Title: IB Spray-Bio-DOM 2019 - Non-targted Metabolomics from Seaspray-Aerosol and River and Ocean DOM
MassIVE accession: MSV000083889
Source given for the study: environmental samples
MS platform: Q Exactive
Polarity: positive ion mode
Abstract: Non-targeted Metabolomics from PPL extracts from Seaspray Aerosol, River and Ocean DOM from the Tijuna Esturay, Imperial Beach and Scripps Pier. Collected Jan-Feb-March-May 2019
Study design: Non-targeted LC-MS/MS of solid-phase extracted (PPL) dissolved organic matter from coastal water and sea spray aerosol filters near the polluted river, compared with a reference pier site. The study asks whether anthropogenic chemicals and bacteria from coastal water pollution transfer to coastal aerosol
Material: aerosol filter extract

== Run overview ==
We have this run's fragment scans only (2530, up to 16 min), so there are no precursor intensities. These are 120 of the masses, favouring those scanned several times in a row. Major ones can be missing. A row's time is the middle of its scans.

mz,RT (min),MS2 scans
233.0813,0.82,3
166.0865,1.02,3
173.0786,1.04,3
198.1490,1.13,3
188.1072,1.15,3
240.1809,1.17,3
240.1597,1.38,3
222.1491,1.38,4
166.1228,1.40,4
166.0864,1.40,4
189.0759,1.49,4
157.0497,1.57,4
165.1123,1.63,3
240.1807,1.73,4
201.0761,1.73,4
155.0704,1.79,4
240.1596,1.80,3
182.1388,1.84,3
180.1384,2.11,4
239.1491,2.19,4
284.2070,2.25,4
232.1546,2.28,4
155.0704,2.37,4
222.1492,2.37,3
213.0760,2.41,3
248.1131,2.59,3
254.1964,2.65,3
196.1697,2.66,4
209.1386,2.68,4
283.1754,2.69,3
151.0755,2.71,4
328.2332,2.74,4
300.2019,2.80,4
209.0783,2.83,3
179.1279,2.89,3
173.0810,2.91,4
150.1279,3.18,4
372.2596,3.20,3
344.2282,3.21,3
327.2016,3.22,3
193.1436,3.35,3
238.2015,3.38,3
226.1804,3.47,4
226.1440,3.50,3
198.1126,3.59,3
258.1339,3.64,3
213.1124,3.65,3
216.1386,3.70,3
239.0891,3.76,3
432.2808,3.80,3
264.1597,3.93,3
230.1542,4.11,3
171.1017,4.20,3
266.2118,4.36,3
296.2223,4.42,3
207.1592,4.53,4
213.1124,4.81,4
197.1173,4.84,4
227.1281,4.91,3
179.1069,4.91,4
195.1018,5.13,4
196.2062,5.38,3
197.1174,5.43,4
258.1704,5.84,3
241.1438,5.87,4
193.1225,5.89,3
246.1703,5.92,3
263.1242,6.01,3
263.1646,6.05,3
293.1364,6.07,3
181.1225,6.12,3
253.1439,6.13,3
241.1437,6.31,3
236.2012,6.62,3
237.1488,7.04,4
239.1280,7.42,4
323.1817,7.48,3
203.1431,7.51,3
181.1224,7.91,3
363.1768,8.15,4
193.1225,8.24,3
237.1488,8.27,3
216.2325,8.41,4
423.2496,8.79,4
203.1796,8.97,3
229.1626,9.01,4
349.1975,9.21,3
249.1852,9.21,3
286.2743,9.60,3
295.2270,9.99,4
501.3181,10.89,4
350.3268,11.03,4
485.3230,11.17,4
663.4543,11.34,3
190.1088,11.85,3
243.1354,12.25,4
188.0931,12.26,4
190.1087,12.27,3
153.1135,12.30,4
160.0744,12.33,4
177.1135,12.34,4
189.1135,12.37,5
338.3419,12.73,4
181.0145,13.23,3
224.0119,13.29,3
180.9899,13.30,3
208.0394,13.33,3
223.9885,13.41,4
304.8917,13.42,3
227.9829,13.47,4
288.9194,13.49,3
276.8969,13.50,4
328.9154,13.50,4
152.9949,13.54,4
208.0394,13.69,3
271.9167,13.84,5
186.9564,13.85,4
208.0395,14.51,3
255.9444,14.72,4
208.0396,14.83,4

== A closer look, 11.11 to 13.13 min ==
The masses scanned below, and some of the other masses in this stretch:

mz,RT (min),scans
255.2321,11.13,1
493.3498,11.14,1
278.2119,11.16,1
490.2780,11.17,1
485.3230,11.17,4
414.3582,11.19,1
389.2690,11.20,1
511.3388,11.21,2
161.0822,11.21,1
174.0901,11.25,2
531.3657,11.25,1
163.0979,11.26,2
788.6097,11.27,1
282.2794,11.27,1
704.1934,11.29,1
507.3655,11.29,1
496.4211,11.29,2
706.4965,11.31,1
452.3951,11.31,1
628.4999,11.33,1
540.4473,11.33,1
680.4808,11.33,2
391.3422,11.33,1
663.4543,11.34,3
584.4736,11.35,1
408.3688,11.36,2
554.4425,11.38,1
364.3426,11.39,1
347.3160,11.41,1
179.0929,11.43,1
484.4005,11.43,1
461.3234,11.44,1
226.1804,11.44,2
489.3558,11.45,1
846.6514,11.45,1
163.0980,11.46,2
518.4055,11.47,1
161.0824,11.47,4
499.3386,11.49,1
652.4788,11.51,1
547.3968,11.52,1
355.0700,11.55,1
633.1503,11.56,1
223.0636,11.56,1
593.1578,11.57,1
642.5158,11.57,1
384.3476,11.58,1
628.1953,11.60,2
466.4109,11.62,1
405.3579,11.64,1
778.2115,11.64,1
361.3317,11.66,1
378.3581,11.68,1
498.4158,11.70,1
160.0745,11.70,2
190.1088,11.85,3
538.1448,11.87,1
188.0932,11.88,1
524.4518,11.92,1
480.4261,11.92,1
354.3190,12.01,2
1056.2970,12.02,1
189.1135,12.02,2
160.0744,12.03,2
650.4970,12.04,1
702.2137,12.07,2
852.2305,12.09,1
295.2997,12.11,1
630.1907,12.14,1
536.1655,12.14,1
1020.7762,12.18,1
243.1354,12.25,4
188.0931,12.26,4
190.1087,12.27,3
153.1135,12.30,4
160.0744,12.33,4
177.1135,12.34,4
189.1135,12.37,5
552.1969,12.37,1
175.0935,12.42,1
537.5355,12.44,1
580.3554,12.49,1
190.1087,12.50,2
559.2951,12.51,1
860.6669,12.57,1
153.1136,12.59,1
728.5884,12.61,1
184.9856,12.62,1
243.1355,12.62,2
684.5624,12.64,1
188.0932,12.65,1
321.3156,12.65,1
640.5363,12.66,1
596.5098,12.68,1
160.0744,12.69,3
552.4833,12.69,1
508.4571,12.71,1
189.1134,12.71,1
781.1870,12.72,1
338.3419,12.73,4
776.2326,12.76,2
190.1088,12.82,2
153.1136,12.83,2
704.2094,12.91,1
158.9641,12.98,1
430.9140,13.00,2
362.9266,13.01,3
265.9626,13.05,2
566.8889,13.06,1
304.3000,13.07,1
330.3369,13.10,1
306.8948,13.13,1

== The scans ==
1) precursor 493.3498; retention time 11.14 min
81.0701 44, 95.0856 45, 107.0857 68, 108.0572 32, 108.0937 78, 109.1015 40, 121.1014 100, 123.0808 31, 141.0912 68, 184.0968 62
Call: Fragments with one fitting formula: 141.0912 C8H13O2+, 109.1015 C8H13+, 107.0857 C8H11+, 95.0856 C7H11+, 81.0701 C6H9+.

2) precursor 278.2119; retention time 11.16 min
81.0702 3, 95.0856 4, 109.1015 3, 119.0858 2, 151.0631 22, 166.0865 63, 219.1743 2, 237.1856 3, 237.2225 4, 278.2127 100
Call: Likely 2-Ethylhexyl 4-(dimethylamino)benzoate, CCCCC(CC)COC(=O)c1ccc(N(C)C)cc1 (C17H27NO2, [M+H]+). Estimated probability 0.71. Class: Benzene and substituted derivatives.
Fragment ions:
  81.0702 C6H9+ (loss of C11H19NO2)
  95.0856 C7H11+ (loss of C10H17NO2)
  109.1015 C8H13+ (loss of C9H15NO2)
  151.0631 C8H9NO2+•
  166.0865 C9H12NO2+ from *OC(=O)c1ccc(N(C)C)cc1
  237.1856 C15H25O2+ (loss of C2H3N)
  278.2127 C17H28NO2+ precursor
Structure candidates for C17H27NO2 [M+H]+, most likely first:
  2-Ethylhexyl 4-(dimethylamino)benzoate, CCCCC(CC)COC(=O)c1ccc(N(C)C)cc1 0.71
  octyl 4-(dimethylamino)benzoate, CCCCCCCCOC(=O)c1ccc(N(C)C)cc1 0.09
  other 0.20

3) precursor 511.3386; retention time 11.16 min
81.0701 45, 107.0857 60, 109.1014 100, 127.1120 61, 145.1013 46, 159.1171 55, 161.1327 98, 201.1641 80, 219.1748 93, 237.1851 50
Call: Best ion formula, uncertain: C27H47N2O7+. Another ion of the same compound would help confirm this. Estimated probability 0.79.
Fragment ions:
  81.0701 C6H9+
  107.0857 C8H11+
  109.1014 C8H13+
  127.1120 C8H15O+
  145.1013 C11H13+
  159.1171 C12H15+
  161.1327 C12H17+
  201.1641 C15H21+
  219.1748 C15H23O+
  237.1851 C15H25O2+

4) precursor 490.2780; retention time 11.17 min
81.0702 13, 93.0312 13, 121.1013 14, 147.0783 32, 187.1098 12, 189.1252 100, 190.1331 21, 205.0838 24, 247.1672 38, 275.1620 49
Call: Fragments with one fitting formula: 81.0702 C6H9+. Candidate ion formulas, none certain: C25H41NNaO7+, score 0.24.

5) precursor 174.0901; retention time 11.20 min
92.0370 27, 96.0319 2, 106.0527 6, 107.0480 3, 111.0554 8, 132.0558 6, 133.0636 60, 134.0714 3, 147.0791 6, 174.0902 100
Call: Fragments with one fitting formula: 134.0714 C7H8N3+, 132.0558 C7H6N3+.

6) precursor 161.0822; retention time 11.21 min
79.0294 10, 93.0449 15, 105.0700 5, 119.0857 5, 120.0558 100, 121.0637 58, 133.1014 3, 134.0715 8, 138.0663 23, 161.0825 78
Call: The ion is C8H9N4+. Estimated probability 1.00.
Fragment ions:
  79.0294 C4H3N2+ (loss of C4H6N2)
  93.0449 C5H5N2+ (loss of C3H4N2)
  120.0558 C6H6N3+ (loss of C2H3N)
  121.0637 C6H7N3+•
  134.0715 C7H8N3+ (loss of HCN)
  161.0825 C8H9N4+ precursor

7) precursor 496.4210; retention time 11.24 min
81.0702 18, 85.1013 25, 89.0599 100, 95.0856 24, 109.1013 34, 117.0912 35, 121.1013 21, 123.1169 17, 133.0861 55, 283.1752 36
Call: Best ion formula, uncertain: C26H58NO7+. Estimated probability 0.58.
Fragment ions:
  81.0702 C6H9+
  85.1013 C6H13+
  95.0856 C7H11+
  109.1013 C8H13+
  117.0912 C6H13O2+
  123.1169 C9H15+
  283.1752 C12H27O7+
Structure candidates for C26H54O7 [M+NH4]+, most likely first:
  3,6,9,12,15,18-Hexaoxadotriacontan-1-ol, CCCCCCCCCCCCCCOCCOCCOCCOCCOCCOCCO 0.38
  other 0.62

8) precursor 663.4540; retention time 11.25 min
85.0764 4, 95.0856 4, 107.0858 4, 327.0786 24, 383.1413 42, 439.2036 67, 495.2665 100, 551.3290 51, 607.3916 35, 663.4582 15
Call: [M+H]+ of C42H63O4P; probably Tris(2,4-di-tert-butylphenyl)phosphate, CC(C)(C)c1ccc(OP(=O)(Oc2ccc(C(C)(C)C)cc2C(C)(C)C)Oc2ccc(C(C)(C)C)cc2C(C)(C)C)c(C(C)(C)C)c1 or a near isomer. Estimated probability 0.77. Class: Organic phosphoric acids and derivatives.
Fragment ions:
  95.0856 C7H11+
  327.0786 C18H16O4P+
  383.1413 C22H24O4P+
  439.2036 C26H32O4P+
  495.2665 C30H40O4P+ (loss of C12H24)
  551.3290 C34H48O4P+ (loss of C8H16)
  607.3916 C38H56O4P+ (loss of C4H8)
  663.4582 C42H64O4P+ precursor
Structure candidates for C42H63O4P [M+H]+, most likely first:
  Tris(2,4-di-tert-butylphenyl)phosphate, CC(C)(C)c1ccc(OP(=O)(Oc2ccc(C(C)(C)C)cc2C(C)(C)C)Oc2ccc(C(C)(C)C)cc2C(C)(C)C)c(C(C)(C)C)c1 0.49
  tris(3,5-ditert-butylphenyl) phosphate, CC(C)(C)c1cc(OP(=O)(Oc2cc(C(C)(C)C)cc(C(C)(C)C)c2)Oc2cc(C(C)(C)C)cc(C(C)(C)C)c2)cc(C(C)(C)C)c1 0.05
  tris[2-(2,4,4-trimethylpentan-2-yl)phenyl] phosphate, CC(C)(C)CC(C)(C)c1ccccc1OP(=O)(Oc1ccccc1C(C)(C)CC(C)(C)C)Oc1ccccc1C(C)(C)CC(C)(C)C 0.05
  other 0.41

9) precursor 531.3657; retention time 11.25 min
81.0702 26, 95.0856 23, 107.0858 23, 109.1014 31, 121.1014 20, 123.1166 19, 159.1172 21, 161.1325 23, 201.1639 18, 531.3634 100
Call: Best ion formula, uncertain: C27H56KO7+. Another ion of the same compound would help confirm this. Estimated probability 0.62.
Fragment ions:
  81.0702 C6H9+
  95.0856 C7H11+
  107.0858 C8H11+
  109.1014 C8H13+
  123.1166 C9H15+
  159.1172 C12H15+
  161.1325 C12H17+
  201.1639 C15H21+
  531.3634 C27H56KO7+ precursor

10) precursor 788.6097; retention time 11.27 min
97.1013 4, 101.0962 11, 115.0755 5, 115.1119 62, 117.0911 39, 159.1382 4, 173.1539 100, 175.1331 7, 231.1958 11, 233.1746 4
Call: Ion C40H86NO13+, likely [M+NH4]+ of C40H82O13; structure open. Estimated probability 0.88. Class: Organooxygen compounds.
Fragment ions:
  97.1013 C7H13+
  101.0962 C6H13O+
  115.0755 C6H11O2+
  115.1119 C7H15O+
  117.0911 C6H13O2+
  173.1539 C10H21O2+
  175.1331 C9H19O3+
  231.1958 C13H27O3+
Structure candidates for C40H82O13 [M+NH4]+, most likely first:
  CCCCOCC(C)OCC(C)OCC(C)OCC(C)OCC(C)OCC(C)OCC(C)OCC(C)OCC(C)OCC(C)OCC(C)OCC(C)O 0.49
  CCCCOC(C)COC(C)COC(C)COC(C)COC(C)COC(C)COC(C)COC(C)COC(C)COC(C)COC(C)COC(C)CO 0.15
  other 0.36

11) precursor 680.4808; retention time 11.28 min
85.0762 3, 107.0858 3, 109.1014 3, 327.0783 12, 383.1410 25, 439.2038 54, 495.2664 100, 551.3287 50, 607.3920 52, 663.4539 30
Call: Elutes with scan 8, and together they fit one molecule, C42H63O4P, as [M+H]+ there and [M+NH4]+ here. Likely Tris(2,4-di-tert-butylphenyl)phosphate, CC(C)(C)c1ccc(OP(=O)(Oc2ccc(C(C)(C)C)cc2C(C)(C)C)Oc2ccc(C(C)(C)C)cc2C(C)(C)C)c(C(C)(C)C)c1 (C42H63O4P, [M+NH4]+). Estimated probability 0.83. Class: Organic phosphoric acids and derivatives.
Fragment ions:
  327.0783 C18H16O4P+
  383.1410 C22H24O4P+
  439.2038 C26H32O4P+
  495.2664 C30H40O4P+ (loss of C12H27N)
  551.3287 C34H48O4P+ (loss of C8H19N)
  607.3920 C38H56O4P+ (loss of C4H11N)
  663.4539 C42H64O4P+ (loss of NH3)
Structure candidates for C42H63O4P [M+NH4]+, most likely first:
  Tris(2,4-di-tert-butylphenyl)phosphate, CC(C)(C)c1ccc(OP(=O)(Oc2ccc(C(C)(C)C)cc2C(C)(C)C)Oc2ccc(C(C)(C)C)cc2C(C)(C)C)c(C(C)(C)C)c1 0.83
  other 0.17

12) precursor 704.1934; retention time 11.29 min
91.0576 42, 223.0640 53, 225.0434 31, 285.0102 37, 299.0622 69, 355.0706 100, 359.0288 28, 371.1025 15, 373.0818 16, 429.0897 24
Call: Likely siloxane background ion. Estimated probability 0.95.

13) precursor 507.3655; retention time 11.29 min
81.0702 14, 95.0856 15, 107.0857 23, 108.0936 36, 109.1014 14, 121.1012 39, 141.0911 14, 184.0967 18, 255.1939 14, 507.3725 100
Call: Fragments with one fitting formula: 141.0911 C8H13O2+, 109.1014 C8H13+, 107.0857 C8H11+, 95.0856 C7H11+, 81.0702 C6H9+.

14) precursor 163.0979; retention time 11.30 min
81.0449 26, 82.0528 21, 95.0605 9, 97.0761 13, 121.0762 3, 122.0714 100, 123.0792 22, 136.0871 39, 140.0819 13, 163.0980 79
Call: The ion is C8H11N4+. Estimated probability 1.00.
Fragment ions:
  81.0449 C4H5N2+ (loss of C4H6N2)
  95.0605 C5H7N2+ (loss of C3H4N2)
  97.0761 C5H9N2+ (loss of C3H2N2)
  122.0714 C6H8N3+ (loss of C2H3N)
  136.0871 C7H10N3+ (loss of HCN)
  163.0980 C8H11N4+ precursor

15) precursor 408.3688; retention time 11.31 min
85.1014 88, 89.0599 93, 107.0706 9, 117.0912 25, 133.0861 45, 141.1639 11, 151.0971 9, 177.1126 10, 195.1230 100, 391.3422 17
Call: Ion C22H50NO5+, likely [M+NH4]+ of C22H46O5; structure open. Estimated probability 0.98. Class: Organooxygen compounds.
Fragment ions:
  85.1014 C6H13+
  107.0706 C4H11O3+
  117.0912 C6H13O2+
  141.1639 C10H21+
  151.0971 C6H15O4+
  195.1230 C8H19O5+
  391.3422 C22H47O5+ (loss of NH3)
Structure candidates for C22H46O5 [M+NH4]+, most likely first:
  CCCCCCCCCCOCC(C)OCC(C)OCC(C)OCC(C)O 0.25
  2-[2-[2-(2-tetradecoxyethoxy)ethoxy]ethoxy]ethanol, CCCCCCCCCCCCCCOCCOCCOCCOCCO 0.14
  1-[2-[2-[2-(2-butoxyethoxy)ethoxy]ethoxy]ethoxy]decane, CCCCCCCCCCOCCOCCOCCOCCOCCCC 0.10
  other 0.51

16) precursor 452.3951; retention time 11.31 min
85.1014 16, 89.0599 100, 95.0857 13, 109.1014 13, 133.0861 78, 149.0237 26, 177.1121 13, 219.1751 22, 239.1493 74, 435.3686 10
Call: Ion C24H54NO6+, likely [M+NH4]+ of C24H50O6; structure open. Estimated probability 0.89.
Fragment ions:
  85.1014 C6H13+
  95.0857 C7H11+
  109.1014 C8H13+
  219.1751 C15H23O+
  239.1493 C10H23O6+
  435.3686 C24H51O6+ (loss of NH3)

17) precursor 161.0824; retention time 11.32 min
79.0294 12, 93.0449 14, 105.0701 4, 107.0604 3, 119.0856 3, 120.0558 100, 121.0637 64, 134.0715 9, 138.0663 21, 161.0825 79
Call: The ion is C8H9N4+. Estimated probability 1.00.
Fragment ions:
  79.0294 C4H3N2+ (loss of C4H6N2)
  93.0449 C5H5N2+ (loss of C3H4N2)
  120.0558 C6H6N3+ (loss of C2H3N)
  121.0637 C6H7N3+•
  134.0715 C7H8N3+ (loss of HCN)
  161.0825 C8H9N4+ precursor

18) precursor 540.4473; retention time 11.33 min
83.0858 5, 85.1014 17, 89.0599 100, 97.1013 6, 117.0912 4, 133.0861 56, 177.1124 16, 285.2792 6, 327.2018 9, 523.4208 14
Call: [M+NH4]+ of C28H58O8; a weak lead is CCCCCCCCCCCCCCOCCOCCOCCOCCOCCOCCOCCO or something close to it. Estimated probability 0.52. Class: Organooxygen compounds.
Fragment ions:
  83.0858 C6H11+
  85.1014 C6H13+
  97.1013 C7H13+
  117.0912 C6H13O2+
  285.2792 C18H37O2+
  327.2018 C14H31O8+
  523.4208 C28H59O8+ (loss of NH3)
Structure candidates for C28H58O8 [M+NH4]+, most likely first:
  CCCCCCCCCCCCCCOCCOCCOCCOCCOCCOCCOCCO 0.50
  other 0.50

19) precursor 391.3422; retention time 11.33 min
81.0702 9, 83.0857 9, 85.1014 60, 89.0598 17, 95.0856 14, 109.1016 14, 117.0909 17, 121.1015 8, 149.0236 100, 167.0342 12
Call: Elutes with scan 15, and together they fit one molecule, C22H46O5, as [M+NH4]+ there and [M+H]+ here. That would make the ion C22H47O5+.
Fragment ions:
  81.0702 C6H9+
  83.0857 C6H11+
  85.1014 C6H13+
  95.0856 C7H11+
  109.1016 C8H13+
  117.0909 C6H13O2+
Structure candidates for C22H46O5 [M+H]+, most likely first:
  2-[2-[2-(2-tetradecoxyethoxy)ethoxy]ethoxy]ethanol, CCCCCCCCCCCCCCOCCOCCOCCOCCO 0.08
  CCCCCCCCCCOCC(C)OCC(C)OCC(C)OCC(C)O 0.04
  other 0.88

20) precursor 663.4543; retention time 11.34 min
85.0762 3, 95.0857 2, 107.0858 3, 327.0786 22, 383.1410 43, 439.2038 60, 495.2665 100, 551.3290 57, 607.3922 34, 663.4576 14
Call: Putatively Tris(2,4-di-tert-butylphenyl)phosphate (C42H63O4P, [M+H]+): CC(C)(C)c1ccc(OP(=O)(Oc2ccc(C(C)(C)C)cc2C(C)(C)C)Oc2ccc(C(C)(C)C)cc2C(C)(C)C)c(C(C)(C)C)c1. Compound class: Organic acids and derivatives > Organic phosphoric acids and derivatives.
Fragment ions:
  383.1410 C22H24O4P+
  439.2038 C26H32O4P+
  495.2665 C30H40O4P+ (loss of C12H24)
  551.3290 C34H48O4P+ (loss of C8H16)
  607.3922 C38H56O4P+ (loss of C4H8)
  663.4576 C42H64O4P+ precursor

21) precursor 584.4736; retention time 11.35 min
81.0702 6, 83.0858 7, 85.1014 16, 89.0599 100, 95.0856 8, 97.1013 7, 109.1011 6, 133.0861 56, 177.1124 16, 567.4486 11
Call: [M+NH4]+ of C30H62O9; a weak lead is CCCCCCCCCCCCCCOCCOCCOCCOCCOCCOCCOCCOCCO or something close to it. Estimated probability 0.52. Class: Organooxygen compounds.
Fragment ions:
  81.0702 C6H9+
  83.0858 C6H11+
  85.1014 C6H13+
  89.0599 C4H9O2+
  95.0856 C7H11+
  97.1013 C7H13+
  109.1011 C8H13+
  177.1124 C8H17O4+
  567.4486 C30H63O9+ (loss of NH3)
Structure candidates for C30H62O9 [M+NH4]+, most likely first:
  CCCCCCCCCCCCCCOCCOCCOCCOCCOCCOCCOCCOCCO 0.43
  other 0.57

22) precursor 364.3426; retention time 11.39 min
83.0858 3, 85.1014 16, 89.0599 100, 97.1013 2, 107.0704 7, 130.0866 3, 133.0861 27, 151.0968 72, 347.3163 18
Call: [M+NH4]+ of C20H42O4; a weak lead is 2-[2-(2-tetradecoxyethoxy)ethoxy]ethanol, CCCCCCCCCCCCCCOCCOCCOCCO or something close to it. Estimated probability 0.53. Class: Organooxygen compounds.
Fragment ions:
  85.1014 C6H13+
  107.0704 C4H11O3+
  151.0968 C6H15O4+
  347.3163 C20H43O4+ (loss of NH3)
Structure candidates for C20H42O4 [M+NH4]+, most likely first:
  2-[2-(2-tetradecoxyethoxy)ethoxy]ethanol, CCCCCCCCCCCCCCOCCOCCOCCO 0.45
  other 0.55

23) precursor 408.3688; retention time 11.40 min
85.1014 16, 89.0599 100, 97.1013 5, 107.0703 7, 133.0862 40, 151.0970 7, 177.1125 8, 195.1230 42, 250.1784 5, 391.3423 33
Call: Ion C22H50NO5+, likely [M+NH4]+ of C22H46O5; structure open. Estimated probability 0.96. Class: Organooxygen compounds.
Fragment ions:
  85.1014 C6H13+
  97.1013 C7H13+
  107.0703 C4H11O3+
  151.0970 C6H15O4+
  195.1230 C8H19O5+
  391.3423 C22H47O5+ (loss of NH3)
Structure candidates for C22H46O5 [M+NH4]+, most likely first:
  2-[2-[2-(2-tetradecoxyethoxy)ethoxy]ethoxy]ethanol, CCCCCCCCCCCCCCOCCOCCOCCOCCO 0.56
  other 0.44

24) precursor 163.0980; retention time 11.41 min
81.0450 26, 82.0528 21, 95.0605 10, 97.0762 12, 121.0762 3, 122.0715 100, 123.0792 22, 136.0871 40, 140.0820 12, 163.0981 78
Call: The ion is C8H11N4+. Estimated probability 1.00.
Fragment ions:
  81.0450 C4H5N2+ (loss of C4H6N2)
  95.0605 C5H7N2+ (loss of C3H4N2)
  97.0762 C5H9N2+ (loss of C3H2N2)
  122.0715 C6H8N3+ (loss of C2H3N)
  136.0871 C7H10N3+ (loss of HCN)
  163.0981 C8H11N4+ precursor

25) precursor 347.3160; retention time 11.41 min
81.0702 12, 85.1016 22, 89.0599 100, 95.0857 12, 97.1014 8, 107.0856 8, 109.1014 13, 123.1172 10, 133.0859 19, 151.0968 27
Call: Elutes with scan 22, and the two masses fit one molecule, C20H42O4, as [M+NH4]+ there and [M+H]+ here. [M+H]+ of C20H42O4; a weak lead is 2-[2-(2-tetradecoxyethoxy)ethoxy]ethanol, CCCCCCCCCCCCCCOCCOCCOCCO or something close to it. Estimated probability 0.69. Class: Organooxygen compounds.
Fragment ions:
  81.0702 C6H9+
  85.1016 C6H13+
  95.0857 C7H11+
  97.1014 C7H13+
  107.0856 C8H11+
  109.1014 C8H13+
  123.1172 C9H15+
  151.0968 C6H15O4+ (loss of C14H28)

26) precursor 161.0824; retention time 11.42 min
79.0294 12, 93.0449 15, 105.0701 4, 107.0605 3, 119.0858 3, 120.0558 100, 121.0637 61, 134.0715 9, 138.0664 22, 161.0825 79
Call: The ion is C8H9N4+. Estimated probability 1.00.
Fragment ions:
  79.0294 C4H3N2+ (loss of C4H6N2)
  93.0449 C5H5N2+ (loss of C3H4N2)
  120.0558 C6H6N3+ (loss of C2H3N)
  121.0637 C6H7N3+•
  134.0715 C7H8N3+ (loss of HCN)
  161.0825 C8H9N4+ precursor

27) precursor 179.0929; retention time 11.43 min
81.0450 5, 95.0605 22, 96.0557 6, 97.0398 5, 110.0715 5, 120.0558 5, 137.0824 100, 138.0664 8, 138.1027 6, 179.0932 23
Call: The ion is C8H11N4O+. Estimated probability 1.00.
Fragment ions:
  81.0450 C4H5N2+ (loss of C4H6N2O)
  95.0605 C5H7N2+ (loss of C3H4N2O)
  96.0557 C4H6N3+ (loss of C4H5NO)
  97.0398 C4H5N2O+ (loss of C4H6N2)
  110.0715 C5H8N3+ (loss of C3H3NO)
  120.0558 C6H6N3+ (loss of C2H5NO)
  137.0824 C6H9N4+ (loss of C2H2O)
  138.0664 C6H8N3O+ (loss of C2H3N)
  179.0932 C8H11N4O+ precursor

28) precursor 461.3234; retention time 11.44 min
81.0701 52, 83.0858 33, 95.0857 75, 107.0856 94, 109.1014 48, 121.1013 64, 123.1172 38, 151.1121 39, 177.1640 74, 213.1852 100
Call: Fragments with one fitting formula: 151.1121 C10H15O+, 123.1172 C9H15+, 109.1014 C8H13+, 107.0856 C8H11+, 95.0857 C7H11+, 83.0858 C6H11+, 81.0701 C6H9+. Candidate ion formulas, none certain: C23H45N2O7+, score 0.17.

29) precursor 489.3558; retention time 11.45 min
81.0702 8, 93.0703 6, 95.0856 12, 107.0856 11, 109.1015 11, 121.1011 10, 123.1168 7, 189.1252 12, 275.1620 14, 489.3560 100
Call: Fragments with one fitting formula: 123.1168 C9H15+, 109.1015 C8H13+, 107.0856 C8H11+, 95.0856 C7H11+, 93.0703 C7H9+, 81.0702 C6H9+.

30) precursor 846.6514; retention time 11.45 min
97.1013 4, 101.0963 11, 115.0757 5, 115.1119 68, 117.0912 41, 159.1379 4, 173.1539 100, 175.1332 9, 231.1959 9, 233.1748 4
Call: Ion C43H92NO14+, likely [M+NH4]+ of C43H88O14; structure open. Estimated probability 0.84. Class: Organooxygen compounds.
Fragment ions:
  97.1013 C7H13+
  101.0963 C6H13O+
  115.0757 C6H11O2+
  115.1119 C7H15O+
  117.0912 C6H13O2+
  173.1539 C10H21O2+
  175.1332 C9H19O3+
  231.1959 C13H27O3+
Structure candidates for C43H88O14 [M+NH4]+, most likely first:
  CCCCOCC(C)OCC(C)OCC(C)OCC(C)OCC(C)OCC(C)OCC(C)OCC(C)OCC(C)OCC(C)OCC(C)OCC(C)OCC(C)O (in silico) 0.17
  CCCCOC(C)COC(C)COC(C)COC(C)COC(C)COC(C)COC(C)COC(C)COC(C)COC(C)COC(C)COC(C)COC(C)CO 0.09
  other 0.74

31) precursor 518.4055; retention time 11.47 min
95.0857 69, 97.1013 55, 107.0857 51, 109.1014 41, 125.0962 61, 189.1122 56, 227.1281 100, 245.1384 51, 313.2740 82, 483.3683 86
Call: Best ion formula, uncertain: C28H56NO7+. Estimated probability 0.76.
Fragment ions:
  95.0857 C7H11+
  97.1013 C7H13+
  107.0857 C8H11+
  109.1014 C8H13+
  125.0962 C8H13O+
  189.1122 C9H17O4+
  227.1281 C12H19O4+
  245.1384 C12H21O5+
  313.2740 C19H37O3+
  483.3683 C28H51O6+ (loss of H2O + NH3)

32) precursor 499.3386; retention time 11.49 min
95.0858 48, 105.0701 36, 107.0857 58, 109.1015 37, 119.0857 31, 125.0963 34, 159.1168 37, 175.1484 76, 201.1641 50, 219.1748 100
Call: Fragments with one fitting formula: 159.1168 C12H15+, 125.0963 C8H13O+, 119.0857 C9H11+, 109.1015 C8H13+, 107.0857 C8H11+, 105.0701 C8H9+, 95.0858 C7H11+.

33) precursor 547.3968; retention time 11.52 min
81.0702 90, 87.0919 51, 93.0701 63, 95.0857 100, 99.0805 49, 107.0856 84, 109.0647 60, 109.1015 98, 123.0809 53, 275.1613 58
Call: Fragments with one fitting formula: 109.1015 C8H13+, 109.0647 C7H9O+, 107.0856 C8H11+, 99.0805 C6H11O+, 95.0857 C7H11+, 93.0701 C7H9+, 87.0919 C4H11N2+, 81.0702 C6H9+. Candidate ion formulas, none certain: C29H51N6O4+, score 0.18.

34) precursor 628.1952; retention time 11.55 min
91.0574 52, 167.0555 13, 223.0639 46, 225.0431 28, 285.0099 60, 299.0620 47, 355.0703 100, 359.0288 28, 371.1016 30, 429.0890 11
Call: Likely siloxane background ion. Estimated probability 0.95.

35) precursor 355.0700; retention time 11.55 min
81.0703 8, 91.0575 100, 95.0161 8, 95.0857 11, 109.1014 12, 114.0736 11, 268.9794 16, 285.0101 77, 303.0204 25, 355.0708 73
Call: Fragments with one fitting formula: 109.1014 C8H13+, 95.0857 C7H11+, 81.0703 C6H9+.

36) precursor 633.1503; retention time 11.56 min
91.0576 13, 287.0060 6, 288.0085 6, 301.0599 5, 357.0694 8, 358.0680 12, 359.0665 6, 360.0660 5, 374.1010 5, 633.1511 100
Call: Unassigned.

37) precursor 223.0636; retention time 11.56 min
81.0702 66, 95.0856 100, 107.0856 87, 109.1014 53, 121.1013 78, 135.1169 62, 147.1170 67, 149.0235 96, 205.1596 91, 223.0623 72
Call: Fragments with one fitting formula: 107.0856 C8H11+, 95.0856 C7H11+, 81.0702 C6H9+.

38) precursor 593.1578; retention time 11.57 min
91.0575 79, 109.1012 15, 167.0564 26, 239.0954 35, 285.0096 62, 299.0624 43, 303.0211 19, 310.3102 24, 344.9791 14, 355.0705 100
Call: Likely siloxane background ion. Estimated probability 0.95.

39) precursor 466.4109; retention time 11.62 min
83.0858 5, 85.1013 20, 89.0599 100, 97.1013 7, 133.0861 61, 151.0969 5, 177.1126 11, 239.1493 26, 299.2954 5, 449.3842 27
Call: [M+NH4]+ of C25H52O6; a weak lead is CCCCCCCCCCCCCCCOCCOCCOCCOCCOCCO or something close to it. Estimated probability 0.53. Class: Organooxygen compounds.
Fragment ions:
  83.0858 C6H11+
  85.1013 C6H13+
  97.1013 C7H13+
  151.0969 C6H15O4+
  239.1493 C10H23O6+
  449.3842 C25H53O6+ (loss of NH3)

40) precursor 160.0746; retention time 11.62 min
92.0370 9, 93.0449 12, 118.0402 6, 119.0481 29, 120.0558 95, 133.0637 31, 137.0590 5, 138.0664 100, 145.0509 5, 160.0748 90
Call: Precursor loses HCN to 133.0637. Fragments with one fitting formula: 145.0509 C7H5N4+, 120.0558 C6H6N3+, 118.0402 C6H4N3+, 93.0449 C5H5N2+.

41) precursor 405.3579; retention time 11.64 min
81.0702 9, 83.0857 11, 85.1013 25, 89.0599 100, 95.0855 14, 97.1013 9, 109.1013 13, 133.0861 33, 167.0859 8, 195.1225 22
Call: [M+H]+ of C23H48O5; a weak lead is 2-[2-[2-(2-pentadecoxyethoxy)ethoxy]ethoxy]ethanol, CCCCCCCCCCCCCCCOCCOCCOCCOCCO or something close to it. Estimated probability 0.66. Class: Organooxygen compounds.
Fragment ions:
  81.0702 C6H9+
  83.0857 C6H11+
  85.1013 C6H13+
  95.0855 C7H11+
  97.1013 C7H13+
  109.1013 C8H13+
  195.1225 C8H19O5+

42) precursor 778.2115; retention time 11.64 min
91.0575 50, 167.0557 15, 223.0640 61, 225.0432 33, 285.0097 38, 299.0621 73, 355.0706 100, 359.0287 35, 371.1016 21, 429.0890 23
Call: Likely siloxane background ion. Estimated probability 0.95.

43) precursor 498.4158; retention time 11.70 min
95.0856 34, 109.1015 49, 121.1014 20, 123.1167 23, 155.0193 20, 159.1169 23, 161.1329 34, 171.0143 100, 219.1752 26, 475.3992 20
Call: Fragments with one fitting formula: 161.1329 C12H17+, 159.1169 C12H15+, 123.1167 C9H15+, 109.1015 C8H13+, 95.0856 C7H11+.

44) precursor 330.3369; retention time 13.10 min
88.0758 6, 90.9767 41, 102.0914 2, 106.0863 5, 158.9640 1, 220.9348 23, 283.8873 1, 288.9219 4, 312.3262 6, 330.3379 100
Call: The ion is C20H44NO2+. A better scan would help confirm this.

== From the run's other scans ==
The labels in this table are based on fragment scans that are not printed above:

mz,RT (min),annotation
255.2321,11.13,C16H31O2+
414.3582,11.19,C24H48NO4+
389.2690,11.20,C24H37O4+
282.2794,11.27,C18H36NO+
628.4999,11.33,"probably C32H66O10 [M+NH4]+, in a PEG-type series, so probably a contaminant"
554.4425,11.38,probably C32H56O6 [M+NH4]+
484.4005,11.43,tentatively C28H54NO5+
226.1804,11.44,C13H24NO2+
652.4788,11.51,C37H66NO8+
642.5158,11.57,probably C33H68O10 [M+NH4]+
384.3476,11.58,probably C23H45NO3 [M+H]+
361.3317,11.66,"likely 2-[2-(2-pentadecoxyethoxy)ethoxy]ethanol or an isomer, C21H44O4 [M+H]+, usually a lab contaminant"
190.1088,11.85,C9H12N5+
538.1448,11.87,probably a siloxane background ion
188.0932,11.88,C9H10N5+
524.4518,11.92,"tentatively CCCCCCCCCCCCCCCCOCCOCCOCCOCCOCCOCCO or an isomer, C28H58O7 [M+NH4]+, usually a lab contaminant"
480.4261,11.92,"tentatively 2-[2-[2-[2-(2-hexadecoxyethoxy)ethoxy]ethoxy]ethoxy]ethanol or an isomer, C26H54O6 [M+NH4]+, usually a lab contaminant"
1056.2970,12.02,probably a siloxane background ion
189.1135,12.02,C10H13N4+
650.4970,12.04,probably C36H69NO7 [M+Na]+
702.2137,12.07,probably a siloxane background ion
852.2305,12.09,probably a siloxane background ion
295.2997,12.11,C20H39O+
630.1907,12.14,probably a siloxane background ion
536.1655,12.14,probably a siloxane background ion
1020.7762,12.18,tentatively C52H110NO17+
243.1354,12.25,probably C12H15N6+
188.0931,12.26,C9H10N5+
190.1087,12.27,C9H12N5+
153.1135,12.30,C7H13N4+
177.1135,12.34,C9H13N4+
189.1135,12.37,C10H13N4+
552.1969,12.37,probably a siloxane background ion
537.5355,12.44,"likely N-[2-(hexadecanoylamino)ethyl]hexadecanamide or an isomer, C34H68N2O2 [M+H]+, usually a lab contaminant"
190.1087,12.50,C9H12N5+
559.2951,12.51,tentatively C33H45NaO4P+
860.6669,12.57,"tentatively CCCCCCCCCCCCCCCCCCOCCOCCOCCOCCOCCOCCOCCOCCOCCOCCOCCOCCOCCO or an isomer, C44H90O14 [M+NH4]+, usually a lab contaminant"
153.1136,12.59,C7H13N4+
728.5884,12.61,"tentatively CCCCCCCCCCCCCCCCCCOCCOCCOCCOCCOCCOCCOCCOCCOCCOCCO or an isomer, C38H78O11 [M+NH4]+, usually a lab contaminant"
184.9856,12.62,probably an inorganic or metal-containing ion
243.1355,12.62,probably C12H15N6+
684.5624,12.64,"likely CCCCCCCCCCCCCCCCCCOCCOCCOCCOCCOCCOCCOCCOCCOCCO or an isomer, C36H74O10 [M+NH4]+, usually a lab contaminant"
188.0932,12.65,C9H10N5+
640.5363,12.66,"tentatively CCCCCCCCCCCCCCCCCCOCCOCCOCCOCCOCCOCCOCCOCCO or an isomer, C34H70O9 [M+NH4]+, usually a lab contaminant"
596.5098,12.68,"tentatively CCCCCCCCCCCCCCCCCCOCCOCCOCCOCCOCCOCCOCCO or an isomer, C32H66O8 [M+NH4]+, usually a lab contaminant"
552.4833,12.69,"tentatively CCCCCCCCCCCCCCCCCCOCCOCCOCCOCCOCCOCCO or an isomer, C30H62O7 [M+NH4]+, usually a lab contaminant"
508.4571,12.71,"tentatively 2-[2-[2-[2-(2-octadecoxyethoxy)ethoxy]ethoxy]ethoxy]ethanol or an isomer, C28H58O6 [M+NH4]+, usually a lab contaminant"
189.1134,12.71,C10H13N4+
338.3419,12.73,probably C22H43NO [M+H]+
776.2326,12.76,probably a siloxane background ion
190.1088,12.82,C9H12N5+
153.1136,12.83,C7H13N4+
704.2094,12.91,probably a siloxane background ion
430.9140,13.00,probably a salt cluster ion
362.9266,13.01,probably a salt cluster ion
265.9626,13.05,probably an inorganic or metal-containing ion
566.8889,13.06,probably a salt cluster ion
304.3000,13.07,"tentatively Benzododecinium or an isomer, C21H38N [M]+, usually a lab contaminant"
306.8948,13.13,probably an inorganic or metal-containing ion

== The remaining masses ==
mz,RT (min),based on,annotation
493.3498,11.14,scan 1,unassigned
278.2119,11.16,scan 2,"likely 2-Ethylhexyl 4-(dimethylamino)benzoate, C17H27NO2 [M+H]+"
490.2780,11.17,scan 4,unassigned
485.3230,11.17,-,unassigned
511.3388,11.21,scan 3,tentatively C27H47N2O7+
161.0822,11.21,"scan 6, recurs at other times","C8H9N4+ (perhaps background, or a peak's tail)"
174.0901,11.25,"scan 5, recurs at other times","unassigned (perhaps background, or a peak's tail)"
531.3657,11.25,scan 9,tentatively C27H56KO7+
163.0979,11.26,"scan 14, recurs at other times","C8H11N4+ (perhaps background, or a peak's tail)"
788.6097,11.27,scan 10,probably C40H82O13 [M+NH4]+
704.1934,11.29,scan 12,probably a siloxane background ion
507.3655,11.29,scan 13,unassigned
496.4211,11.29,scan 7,"tentatively C26H58NO7+, in a PEG-type series, so probably a contaminant"
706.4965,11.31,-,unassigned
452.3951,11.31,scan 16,"probably C24H50O6 [M+NH4]+, in a PEG-type series, so probably a contaminant"
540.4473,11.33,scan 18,"tentatively CCCCCCCCCCCCCCOCCOCCOCCOCCOCCOCCOCCO or an isomer, C28H58O8 [M+NH4]+, usually a lab contaminant"
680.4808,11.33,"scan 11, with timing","probably [M+NH4]+ of the molecule that gives 663.4543 (likely Tris(2,4-di-tert-butylphenyl)phosphate or an isomer), usually a lab contaminant"
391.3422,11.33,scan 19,probably C22H46O5 [M+H]+
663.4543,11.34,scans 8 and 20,"likely Tris(2,4-di-tert-butylphenyl)phosphate or an isomer, C42H63O4P [M+H]+, usually a lab contaminant"
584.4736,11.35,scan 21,"tentatively CCCCCCCCCCCCCCOCCOCCOCCOCCOCCOCCOCCOCCO or an isomer, C30H62O9 [M+NH4]+, usually a lab contaminant"
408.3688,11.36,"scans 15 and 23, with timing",probably [M+NH4]+ of the molecule that gives 391.3422 (C22H46O5)
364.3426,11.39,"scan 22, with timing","probably [M+NH4]+ of the molecule that gives 347.3160 (tentatively 2-[2-(2-tetradecoxyethoxy)ethoxy]ethanol or an isomer), usually a lab contaminant"
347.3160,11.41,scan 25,"tentatively 2-[2-(2-tetradecoxyethoxy)ethoxy]ethanol or an isomer, C20H42O4 [M+H]+, usually a lab contaminant"
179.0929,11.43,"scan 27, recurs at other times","C8H11N4O+ (perhaps background, or a peak's tail)"
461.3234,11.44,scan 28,unassigned
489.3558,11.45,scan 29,unassigned
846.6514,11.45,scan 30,probably C43H88O14 [M+NH4]+
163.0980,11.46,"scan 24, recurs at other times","C8H11N4+ (perhaps background, or a peak's tail)"
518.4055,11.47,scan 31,tentatively C28H56NO7+
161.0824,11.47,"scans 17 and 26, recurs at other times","C8H9N4+ (perhaps background, or a peak's tail)"
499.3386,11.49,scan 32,unassigned
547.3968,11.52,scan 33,unassigned
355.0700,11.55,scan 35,unassigned
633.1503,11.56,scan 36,unassigned
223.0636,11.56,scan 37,unassigned
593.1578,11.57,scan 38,probably a siloxane background ion
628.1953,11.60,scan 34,probably a siloxane background ion
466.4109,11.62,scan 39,"tentatively CCCCCCCCCCCCCCCOCCOCCOCCOCCOCCO or an isomer, C25H52O6 [M+NH4]+, usually a lab contaminant"
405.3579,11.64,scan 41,"tentatively 2-[2-[2-(2-pentadecoxyethoxy)ethoxy]ethoxy]ethanol or an isomer, C23H48O5 [M+H]+, usually a lab contaminant"
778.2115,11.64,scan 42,probably a siloxane background ion
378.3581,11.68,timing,"probably [M+NH4]+ of the molecule that gives 361.3317 (likely 2-[2-(2-pentadecoxyethoxy)ethoxy]ethanol or an isomer), usually a lab contaminant"
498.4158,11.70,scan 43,unassigned
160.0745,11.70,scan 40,unassigned
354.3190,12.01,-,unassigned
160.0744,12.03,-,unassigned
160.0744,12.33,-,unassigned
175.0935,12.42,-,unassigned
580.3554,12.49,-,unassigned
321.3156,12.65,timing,probably [M+H-NH3]+ of the molecule that gives 338.3419 (C22H43NO)
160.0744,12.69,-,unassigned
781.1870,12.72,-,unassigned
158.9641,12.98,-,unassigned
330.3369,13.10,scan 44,probably C20H44NO2+

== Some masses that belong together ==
- At 11.33 min, 2 masses probably come from one molecule, C22H46O5: 391.3422 [M+H]+ and 408.3688 [M+NH4]+.
- At 11.34 min, 2 masses probably come from one molecule, likely Tris(2,4-di-tert-butylphenyl)phosphate or an isomer (C42H63O4P), usually a lab contaminant: 663.4543 [M+H]+ and 680.4808 [M+NH4]+.
- At 11.41 min, 2 masses probably come from one molecule, tentatively 2-[2-(2-tetradecoxyethoxy)ethoxy]ethanol or an isomer (C20H42O4), usually a lab contaminant: 347.3160 [M+H]+ and 364.3426 [M+NH4]+.
- At 11.66 min, 2 masses probably come from one molecule, likely 2-[2-(2-pentadecoxyethoxy)ethoxy]ethanol or an isomer (C21H44O4), usually a lab contaminant: 361.3317 [M+H]+ and 378.3581 [M+NH4]+.
- At 12.73 min, 2 masses probably come from one molecule, C22H43NO: 338.3419 [M+H]+ and 321.3156 [M+H-NH3]+.